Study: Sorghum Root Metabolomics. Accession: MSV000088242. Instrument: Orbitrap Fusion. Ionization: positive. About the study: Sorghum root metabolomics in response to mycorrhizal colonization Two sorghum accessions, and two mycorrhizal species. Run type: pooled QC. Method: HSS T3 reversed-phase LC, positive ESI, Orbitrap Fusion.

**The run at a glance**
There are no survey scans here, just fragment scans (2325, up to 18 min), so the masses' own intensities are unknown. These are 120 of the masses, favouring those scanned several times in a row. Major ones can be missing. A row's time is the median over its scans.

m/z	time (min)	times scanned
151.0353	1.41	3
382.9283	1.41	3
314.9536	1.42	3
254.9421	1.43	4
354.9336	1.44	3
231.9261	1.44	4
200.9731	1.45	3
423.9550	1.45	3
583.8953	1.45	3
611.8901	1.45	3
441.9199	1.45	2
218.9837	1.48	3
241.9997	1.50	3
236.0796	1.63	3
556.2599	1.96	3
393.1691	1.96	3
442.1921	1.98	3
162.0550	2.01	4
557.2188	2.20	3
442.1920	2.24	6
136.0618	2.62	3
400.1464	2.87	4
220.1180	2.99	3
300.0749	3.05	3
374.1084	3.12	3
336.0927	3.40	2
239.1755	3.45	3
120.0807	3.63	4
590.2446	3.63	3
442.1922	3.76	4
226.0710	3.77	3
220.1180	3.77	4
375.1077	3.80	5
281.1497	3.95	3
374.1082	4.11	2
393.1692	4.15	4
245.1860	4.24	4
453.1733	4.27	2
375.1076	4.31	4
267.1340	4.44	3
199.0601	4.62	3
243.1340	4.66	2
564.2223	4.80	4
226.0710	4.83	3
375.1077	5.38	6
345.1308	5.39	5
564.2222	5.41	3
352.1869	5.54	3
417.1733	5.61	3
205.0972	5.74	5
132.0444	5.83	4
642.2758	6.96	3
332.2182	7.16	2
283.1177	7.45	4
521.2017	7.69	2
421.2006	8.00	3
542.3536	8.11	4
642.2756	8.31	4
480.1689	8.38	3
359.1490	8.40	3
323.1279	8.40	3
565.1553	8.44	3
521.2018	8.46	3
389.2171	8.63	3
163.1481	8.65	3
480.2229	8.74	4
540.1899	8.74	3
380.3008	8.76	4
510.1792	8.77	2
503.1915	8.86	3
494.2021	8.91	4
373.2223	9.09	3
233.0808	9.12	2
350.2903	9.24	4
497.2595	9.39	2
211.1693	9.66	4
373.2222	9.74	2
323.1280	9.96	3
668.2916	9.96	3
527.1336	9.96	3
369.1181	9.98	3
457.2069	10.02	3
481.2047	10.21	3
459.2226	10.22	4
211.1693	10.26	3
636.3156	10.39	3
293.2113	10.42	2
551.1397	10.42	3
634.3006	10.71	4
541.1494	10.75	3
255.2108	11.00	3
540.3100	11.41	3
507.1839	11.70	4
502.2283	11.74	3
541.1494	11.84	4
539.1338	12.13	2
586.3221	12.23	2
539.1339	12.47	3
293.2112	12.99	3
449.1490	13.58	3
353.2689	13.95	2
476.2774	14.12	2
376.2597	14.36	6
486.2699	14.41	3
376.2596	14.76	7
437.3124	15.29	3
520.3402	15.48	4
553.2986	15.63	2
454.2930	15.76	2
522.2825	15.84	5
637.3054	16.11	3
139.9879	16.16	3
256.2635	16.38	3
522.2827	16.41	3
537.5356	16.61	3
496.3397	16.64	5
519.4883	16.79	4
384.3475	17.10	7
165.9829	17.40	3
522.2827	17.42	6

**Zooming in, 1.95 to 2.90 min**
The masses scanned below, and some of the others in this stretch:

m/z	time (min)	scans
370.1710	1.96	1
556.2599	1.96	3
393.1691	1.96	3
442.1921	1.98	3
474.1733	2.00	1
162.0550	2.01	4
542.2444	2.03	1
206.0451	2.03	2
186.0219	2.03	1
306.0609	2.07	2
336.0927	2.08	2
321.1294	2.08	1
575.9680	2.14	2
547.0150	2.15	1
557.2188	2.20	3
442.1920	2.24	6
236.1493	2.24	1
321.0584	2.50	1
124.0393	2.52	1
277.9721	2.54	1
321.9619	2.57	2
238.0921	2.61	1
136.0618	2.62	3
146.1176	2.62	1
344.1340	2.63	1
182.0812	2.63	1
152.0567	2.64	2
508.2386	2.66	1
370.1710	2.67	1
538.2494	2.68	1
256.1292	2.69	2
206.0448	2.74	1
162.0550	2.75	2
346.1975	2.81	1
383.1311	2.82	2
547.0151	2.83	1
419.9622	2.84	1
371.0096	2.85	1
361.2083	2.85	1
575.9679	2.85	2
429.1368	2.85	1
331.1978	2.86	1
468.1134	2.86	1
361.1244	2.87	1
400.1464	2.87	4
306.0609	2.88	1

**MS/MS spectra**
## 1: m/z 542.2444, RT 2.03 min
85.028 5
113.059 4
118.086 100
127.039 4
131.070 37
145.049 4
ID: Ion formula probably C22H40NO14+.
Peak formulas, by exact mass:
85.028 = C4H5O2+
113.059 = C6H9O2+
118.086 = C5H12NO2+
131.070 = C6H11O3+
145.049 = C6H9O4+

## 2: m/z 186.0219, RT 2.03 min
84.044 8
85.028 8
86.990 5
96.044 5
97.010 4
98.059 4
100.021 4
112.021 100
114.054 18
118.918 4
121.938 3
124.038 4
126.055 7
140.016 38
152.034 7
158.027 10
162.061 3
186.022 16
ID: Composition C7H8NO3S+; not identified further. Likely class: Carboxylic acids and derivatives.
Ranked candidates:
O=C(O)CCC(=O)NC(CS)C(=O)O as [M+H-2H2O]+ (in silico) 0.16
2-(2,5-dioxopyrrolidin-1-yl)-3-sulfanylpropanoic acid, O=C(O)C(CS)N1C(=O)CCC1=O as [M+H-H2O]+ 0.04
not listed 0.80
Peak formulas, by exact mass:
84.044 = C4H6NO+ loss of C3H2O2S
85.028 = C4H5O2+ loss of C3H3NOS
86.990 = C3H3OS+ loss of C4H5NO2
96.044 = C5H6NO+ loss of C2H2O2S
100.021 = C4H6NS+ loss of C3H2O3
112.021 = C5H6NS+ loss of C2H2O3
114.054 = C5H8NO2+ loss of C2OS
124.038 = C6H6NO2+ loss of CH2OS
126.055 = C6H8NO2+ loss of COS
140.016 = C6H6NOS+ loss of CH2O2
152.034 = C7H6NO3+ loss of H2S
158.027 = C6H8NO2S+ loss of CO
186.022 = C7H8NO3S+ (precursor)

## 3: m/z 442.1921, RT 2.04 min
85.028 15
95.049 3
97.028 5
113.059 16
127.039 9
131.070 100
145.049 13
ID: C17H32NO12+; most likely C17H28O12 as [M+NH4]+. No structure assigned.
Peak formulas, by exact mass:
85.028 = C4H5O2+
97.028 = C5H5O2+
113.059 = C6H9O2+
127.039 = C6H7O3+
131.070 = C6H11O3+
145.049 = C6H9O4+

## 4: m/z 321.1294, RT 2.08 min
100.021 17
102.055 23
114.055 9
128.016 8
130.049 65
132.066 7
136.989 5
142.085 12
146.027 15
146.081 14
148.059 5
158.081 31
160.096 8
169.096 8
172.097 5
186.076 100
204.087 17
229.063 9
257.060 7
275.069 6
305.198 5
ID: C12H21N2O8+; most likely C12H20N2O8 as [M+H]+. No structure assigned. Likely class: Carboxylic acids and derivatives.
Ranked candidates for C12H20N2O8 [M+H]+:
3-epi-3-hydroxy-2'-deoxymugineic acid, O=C(O)C(O)CCNC(CCN1CC(O)C1C(=O)O)C(=O)O 0.14
not listed 0.86
Peak formulas, by exact mass:
102.055 = C4H8NO2+
114.055 = C5H8NO2+
130.049 = C5H8NO3+ loss of C7H13NO5
132.066 = C5H10NO3+ loss of C7H11NO5
142.085 = C7H12NO2+ loss of C5H9NO6
146.081 = C6H12NO3+ loss of C6H9NO5
148.059 = C5H10NO4+ loss of C7H11NO4
158.081 = C7H12NO3+ loss of C5H9NO5
160.096 = C7H14NO3+ loss of C5H7NO5
169.096 = C8H13N2O2+ loss of C4H8O6
172.097 = C8H14NO3+ loss of C4H7NO5
186.076 = C8H12NO4+ loss of C4H9NO4
204.087 = C8H14NO5+ loss of C4H7NO3

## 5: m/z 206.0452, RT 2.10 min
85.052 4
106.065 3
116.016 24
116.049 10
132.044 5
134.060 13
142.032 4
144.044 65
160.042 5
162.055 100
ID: C10H8NO4+; most likely C10H7NO4 as [M+H]+. No structure assigned. Likely class: Quinolines and derivatives.
Peak formulas, by exact mass:
116.049 = C8H6N+ loss of C2H2O4
132.044 = C8H6NO+ loss of C2H2O3
134.060 = C8H8NO+ loss of C2O3
144.044 = C9H6NO+ loss of CH2O3
162.055 = C9H8NO2+ loss of CO2

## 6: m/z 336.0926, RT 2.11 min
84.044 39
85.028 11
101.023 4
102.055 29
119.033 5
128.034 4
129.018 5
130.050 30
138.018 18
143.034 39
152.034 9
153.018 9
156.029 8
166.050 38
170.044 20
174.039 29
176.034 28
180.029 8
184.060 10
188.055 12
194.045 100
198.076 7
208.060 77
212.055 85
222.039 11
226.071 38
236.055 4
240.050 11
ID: Composition C12H18NO10+; not identified further. Likely class: Carboxylic acids and derivatives.
Peak formulas, by exact mass:
84.044 = C4H6NO+
85.028 = C4H5O2+
101.023 = C4H5O3+
102.055 = C4H8NO2+
119.033 = C4H7O4+
128.034 = C5H6NO3+
129.018 = C5H5O4+
130.050 = C5H8NO3+
138.018 = C6H4NO3+ loss of C6H14O7
143.034 = C6H7O4+ loss of C6H11NO6
152.034 = C7H6NO3+ loss of C5H12O7
153.018 = C7H5O4+ loss of C5H13NO6
156.029 = C6H6NO4+ loss of C6H12O6
166.050 = C8H8NO3+ loss of C4H10O7
170.044 = C7H8NO4+ loss of C5H10O6
174.039 = C6H8NO5+ loss of C6H10O5
176.034 = C9H6NO3+
180.029 = C8H6NO4+
184.060 = C8H10NO4+ loss of C4H8O6
188.055 = C7H10NO5+ loss of C5H8O5
194.045 = C9H8NO4+
198.076 = C9H12NO4+ loss of C3H6O6
208.060 = C10H10NO4+
212.055 = C9H10NO5+ loss of C3H8O5
222.039 = C10H8NO5+
226.071 = C10H12NO5+ loss of C2H6O5
236.055 = C11H10NO5+
240.050 = C10H10NO6+

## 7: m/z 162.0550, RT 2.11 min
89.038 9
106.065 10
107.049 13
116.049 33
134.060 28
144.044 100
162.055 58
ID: Composition C9H8NO2+; not identified further.
Peak formulas, by exact mass:
89.038 = C7H5+ loss of C2H3NO2
106.065 = C7H8N+ loss of C2O2
107.049 = C7H7O+ loss of C2HNO
116.049 = C8H6N+ loss of CH2O2
134.060 = C8H8NO+ loss of CO
144.044 = C9H6NO+ loss of H2O
162.055 = C9H8NO2+ (precursor)

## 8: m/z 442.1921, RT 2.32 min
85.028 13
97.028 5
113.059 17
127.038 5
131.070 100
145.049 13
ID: C17H32NO12+; most likely C17H28O12 as [M+NH4]+. No structure assigned.
Peak formulas, by exact mass:
85.028 = C4H5O2+
97.028 = C5H5O2+
113.059 = C6H9O2+
127.038 = C6H7O3+
131.070 = C6H11O3+
145.049 = C6H9O4+

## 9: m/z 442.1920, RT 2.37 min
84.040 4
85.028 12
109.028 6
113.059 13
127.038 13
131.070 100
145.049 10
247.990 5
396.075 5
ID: C17H32NO12+; most likely C17H28O12 as [M+NH4]+. No structure assigned.
Peak formulas, by exact mass:
85.028 = C4H5O2+
109.028 = C6H5O2+
113.059 = C6H9O2+
127.038 = C6H7O3+
131.070 = C6H11O3+
145.049 = C6H9O4+

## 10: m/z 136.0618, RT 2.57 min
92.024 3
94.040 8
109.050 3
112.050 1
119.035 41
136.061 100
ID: Composition C5H6N5+; not identified further. Likely class: Imidazopyrimidines.
Peak formulas, by exact mass:
92.024 = C4H2N3+ loss of CH4N2
94.040 = C4H4N3+ loss of CH2N2
109.050 = C4H5N4+ loss of HCN
119.035 = C5H3N4+ loss of NH3
136.061 = C5H6N5+ (precursor)

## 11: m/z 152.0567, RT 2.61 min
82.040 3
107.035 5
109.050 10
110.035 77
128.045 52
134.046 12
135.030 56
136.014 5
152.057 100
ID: Putatively guanine (C5H5N5O, [M+H]+): c12[nH]cnc1[nH]c(N)nc2=O. Class: Imidazopyrimidines.
Peak formulas, by exact mass:
109.050 = C4H5N4+ loss of HNCO
110.035 = C4H4N3O+ loss of CH2N2
134.046 = C5H4N5+ loss of H2O
135.030 = C5H3N4O+ loss of NH3
152.057 = C5H6N5O+ (precursor)

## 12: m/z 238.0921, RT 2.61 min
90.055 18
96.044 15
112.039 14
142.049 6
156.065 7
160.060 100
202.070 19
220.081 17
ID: C8H16NO7+; most likely C8H15NO7 as [M+H]+. No structure assigned.
Ranked candidates for C8H15NO7 [M+H]+:
O=C(O)CC(NCC(O)C(O)CO)C(=O)O 0.13
not listed 0.87
Peak formulas, by exact mass:
90.055 = C3H8NO2+ loss of C5H8O5
96.044 = C5H6NO+
112.039 = C5H6NO2+
142.049 = C6H8NO3+
156.065 = C7H10NO3+
160.060 = C6H10NO4+ loss of C2H6O3
202.070 = C8H12NO5+ loss of 2 H2O
220.081 = C8H14NO6+ loss of H2O

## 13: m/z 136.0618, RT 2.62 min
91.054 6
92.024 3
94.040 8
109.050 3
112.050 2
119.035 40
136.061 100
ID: Composition C5H6N5+; not identified further. Likely class: Imidazopyrimidines.
Peak formulas, by exact mass:
92.024 = C4H2N3+ loss of CH4N2
94.040 = C4H4N3+ loss of CH2N2
109.050 = C4H5N4+ loss of HCN
119.035 = C5H3N4+ loss of NH3
136.061 = C5H6N5+ (precursor)

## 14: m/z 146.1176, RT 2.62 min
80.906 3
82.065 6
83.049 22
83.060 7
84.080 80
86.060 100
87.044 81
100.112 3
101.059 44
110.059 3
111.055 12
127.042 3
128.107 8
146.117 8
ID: Composition C7H16NO2+; not identified further. Likely class: Fatty Acyls.
Peak formulas, by exact mass:
82.065 = C5H8N+
83.049 = C5H7O+
84.080 = C5H10N+ loss of C2H6O2
86.060 = C4H8NO+ loss of C3H8O
87.044 = C4H7O2+ loss of C3H9N
101.059 = C5H9O2+ loss of C2H7N
128.107 = C7H14NO+ loss of H2O
146.117 = C7H16NO2+ (precursor)

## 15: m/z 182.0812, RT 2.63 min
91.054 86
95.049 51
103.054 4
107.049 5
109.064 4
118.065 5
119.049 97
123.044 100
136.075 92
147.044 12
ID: Tyrosine, C9H11NO3, [M+H]+, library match (level 2). SMILES C(=O)(O)C(N)Cc1ccc(O)cc1. (Carboxylic acids and derivatives).
Peak formulas, by exact mass:
91.054 = C7H7+ benzyl/tropylium
95.049 = C6H7O+ loss of C3H5NO2
103.054 = C8H7+ loss of CH5NO3
118.065 = C8H8N+ loss of CH2O2 + H2O
119.049 = C8H7O+ loss of CH5NO2
123.044 = C7H7O2+ loss of C2H5NO
136.075 = C8H10NO+ tyrosine immonium
147.044 = C9H7O2+ loss of H2O + NH3

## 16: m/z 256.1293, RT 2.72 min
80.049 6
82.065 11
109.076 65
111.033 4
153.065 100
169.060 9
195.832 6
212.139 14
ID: Composition C11H18N3O4+; not identified further.
Peak formulas, by exact mass:
80.049 = C5H6N+ loss of C6H12N2O4
82.065 = C5H8N+ loss of C6H10N2O4
109.076 = C6H9N2+ loss of C5H9NO4
153.065 = C7H9N2O2+ loss of C4H9NO2
169.060 = C7H9N2O3+ loss of C4H9NO
212.139 = C10H18N3O2+ loss of CO2

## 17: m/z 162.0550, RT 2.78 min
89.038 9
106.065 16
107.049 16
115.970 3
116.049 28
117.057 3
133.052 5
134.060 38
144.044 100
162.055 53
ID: Composition C9H8NO2+; not identified further.
Peak formulas, by exact mass:
89.038 = C7H5+ loss of C2H3NO2
106.065 = C7H8N+ loss of C2O2
107.049 = C7H7O+ loss of C2HNO
116.049 = C8H6N+ loss of CH2O2
134.060 = C8H8NO+ loss of CO
144.044 = C9H6NO+ loss of H2O
162.055 = C9H8NO2+ (precursor)

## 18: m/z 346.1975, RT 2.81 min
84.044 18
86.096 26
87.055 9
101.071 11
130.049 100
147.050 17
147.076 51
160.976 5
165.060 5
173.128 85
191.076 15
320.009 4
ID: C15H28N3O6+; most likely C15H27N3O6 as [M+H]+. No structure assigned. Likely class: Carboxylic acids and derivatives.
Peak formulas, by exact mass:
84.044 = C4H6NO+
86.096 = C5H12N+
87.055 = C3H7N2O+
101.071 = C4H9N2O+
130.049 = C5H8NO3+
147.076 = C5H11N2O3+ loss of C10H17NO3
173.128 = C8H17N2O2+ loss of C7H11NO4

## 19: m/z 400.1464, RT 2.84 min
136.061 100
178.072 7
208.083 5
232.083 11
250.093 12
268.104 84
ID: C15H22N5O8+; most likely C15H21N5O8 as [M+H]+. No structure assigned.
Ranked candidates for C15H21N5O8 [M+H]+:
OCC1OC(Nc2ncnc3c2ncn3C2OC(CO)C(O)C2O)C(O)C1O 0.15
Nc1ncnc2c1ncn2C1OC(COC2OC(CO)C(O)C2O)C(O)C1O 0.04
not listed 0.81
Peak formulas, by exact mass:
136.061 = C5H6N5+
178.072 = C7H8N5O+
208.083 = C8H10N5O2+ loss of C7H12O6
232.083 = C10H10N5O2+ loss of C5H12O6
250.093 = C10H12N5O3+ loss of C5H10O5
268.104 = C10H14N5O4+ loss of C5H8O4

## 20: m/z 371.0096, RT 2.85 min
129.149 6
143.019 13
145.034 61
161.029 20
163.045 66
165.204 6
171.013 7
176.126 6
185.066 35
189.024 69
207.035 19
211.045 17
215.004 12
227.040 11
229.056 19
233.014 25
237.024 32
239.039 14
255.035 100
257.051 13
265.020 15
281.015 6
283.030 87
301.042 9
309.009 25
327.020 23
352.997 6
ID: Tentative formulas, best first: C14H12ClN2O6S+ 0.08.

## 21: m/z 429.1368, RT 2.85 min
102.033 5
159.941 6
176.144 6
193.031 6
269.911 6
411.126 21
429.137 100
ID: C17H26NaO11+; most likely C17H26O11 as [M+Na]+. No structure assigned. Another ion of the same compound would help confirm this.
Peak formulas, by exact mass:
193.031 = C4H10NaO7+
411.126 = C17H24NaO10+ loss of H2O
429.137 = C17H26NaO11+ (precursor)

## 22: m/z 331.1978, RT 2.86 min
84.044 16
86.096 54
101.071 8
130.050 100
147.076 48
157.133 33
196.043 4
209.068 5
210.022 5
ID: C14H27N4O5+; most likely C14H26N4O5 as [M+H]+. No structure assigned. Likely class: Polypeptides.
Ranked candidates for C14H26N4O5 [M+H]+:
Ala-Leu-Gln, CC(C)CC(NC(=O)C(C)N)C(=O)NC(CCC(N)=O)C(=O)O 0.25
Ala-Ile-Gln, CCC(C)C(NC(=O)C(C)N)C(=O)NC(CCC(N)=O)C(=O)O 0.11
not listed 0.64
Peak formulas, by exact mass:
84.044 = C4H6NO+
86.096 = C5H12N+
101.071 = C4H9N2O+
130.050 = C5H8NO3+
147.076 = C5H11N2O3+ loss of C9H16N2O2
157.133 = C8H17N2O+ loss of C6H10N2O4

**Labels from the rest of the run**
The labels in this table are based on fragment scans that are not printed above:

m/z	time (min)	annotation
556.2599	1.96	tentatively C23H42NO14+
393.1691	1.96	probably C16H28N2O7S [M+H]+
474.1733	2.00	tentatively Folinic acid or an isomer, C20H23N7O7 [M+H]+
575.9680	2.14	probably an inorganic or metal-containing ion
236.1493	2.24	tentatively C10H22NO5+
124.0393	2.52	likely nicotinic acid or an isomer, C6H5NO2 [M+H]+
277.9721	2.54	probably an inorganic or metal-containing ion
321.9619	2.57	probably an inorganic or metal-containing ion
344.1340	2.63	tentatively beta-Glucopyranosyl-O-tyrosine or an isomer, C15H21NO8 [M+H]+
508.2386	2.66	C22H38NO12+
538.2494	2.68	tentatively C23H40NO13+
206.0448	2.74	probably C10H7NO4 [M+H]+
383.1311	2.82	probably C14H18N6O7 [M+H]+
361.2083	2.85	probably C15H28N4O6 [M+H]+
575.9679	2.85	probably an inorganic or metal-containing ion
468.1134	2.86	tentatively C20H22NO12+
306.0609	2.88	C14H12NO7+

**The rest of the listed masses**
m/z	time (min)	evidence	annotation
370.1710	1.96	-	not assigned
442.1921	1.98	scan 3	probably C17H28O12 [M+NH4]+
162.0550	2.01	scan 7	C9H8NO2+
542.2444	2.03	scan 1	tentatively C22H40NO14+
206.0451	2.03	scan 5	probably C10H7NO4 [M+H]+
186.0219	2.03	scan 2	C7H8NO3S+
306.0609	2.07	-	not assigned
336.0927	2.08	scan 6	C12H18NO10+
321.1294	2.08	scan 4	probably C12H20N2O8 [M+H]+
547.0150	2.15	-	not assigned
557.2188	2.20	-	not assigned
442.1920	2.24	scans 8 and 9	probably C17H28O12 [M+NH4]+
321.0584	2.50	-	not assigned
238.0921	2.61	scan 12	probably C8H15NO7 [M+H]+
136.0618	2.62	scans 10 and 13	C5H6N5+
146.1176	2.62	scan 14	C7H16NO2+
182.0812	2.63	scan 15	putatively Tyrosine, C9H11NO3 [M+H]+
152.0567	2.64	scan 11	putatively guanine, C5H5N5O [M+H]+
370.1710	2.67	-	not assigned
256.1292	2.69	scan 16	C11H18N3O4+
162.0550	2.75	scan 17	C9H8NO2+
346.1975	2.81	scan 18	probably C15H27N3O6 [M+H]+
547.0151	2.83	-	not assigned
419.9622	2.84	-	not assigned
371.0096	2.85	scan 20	not assigned
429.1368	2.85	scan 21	probably C17H26O11 [M+Na]+
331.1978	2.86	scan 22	probably C14H26N4O5 [M+H]+
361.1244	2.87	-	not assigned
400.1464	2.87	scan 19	probably C15H21N5O8 [M+H]+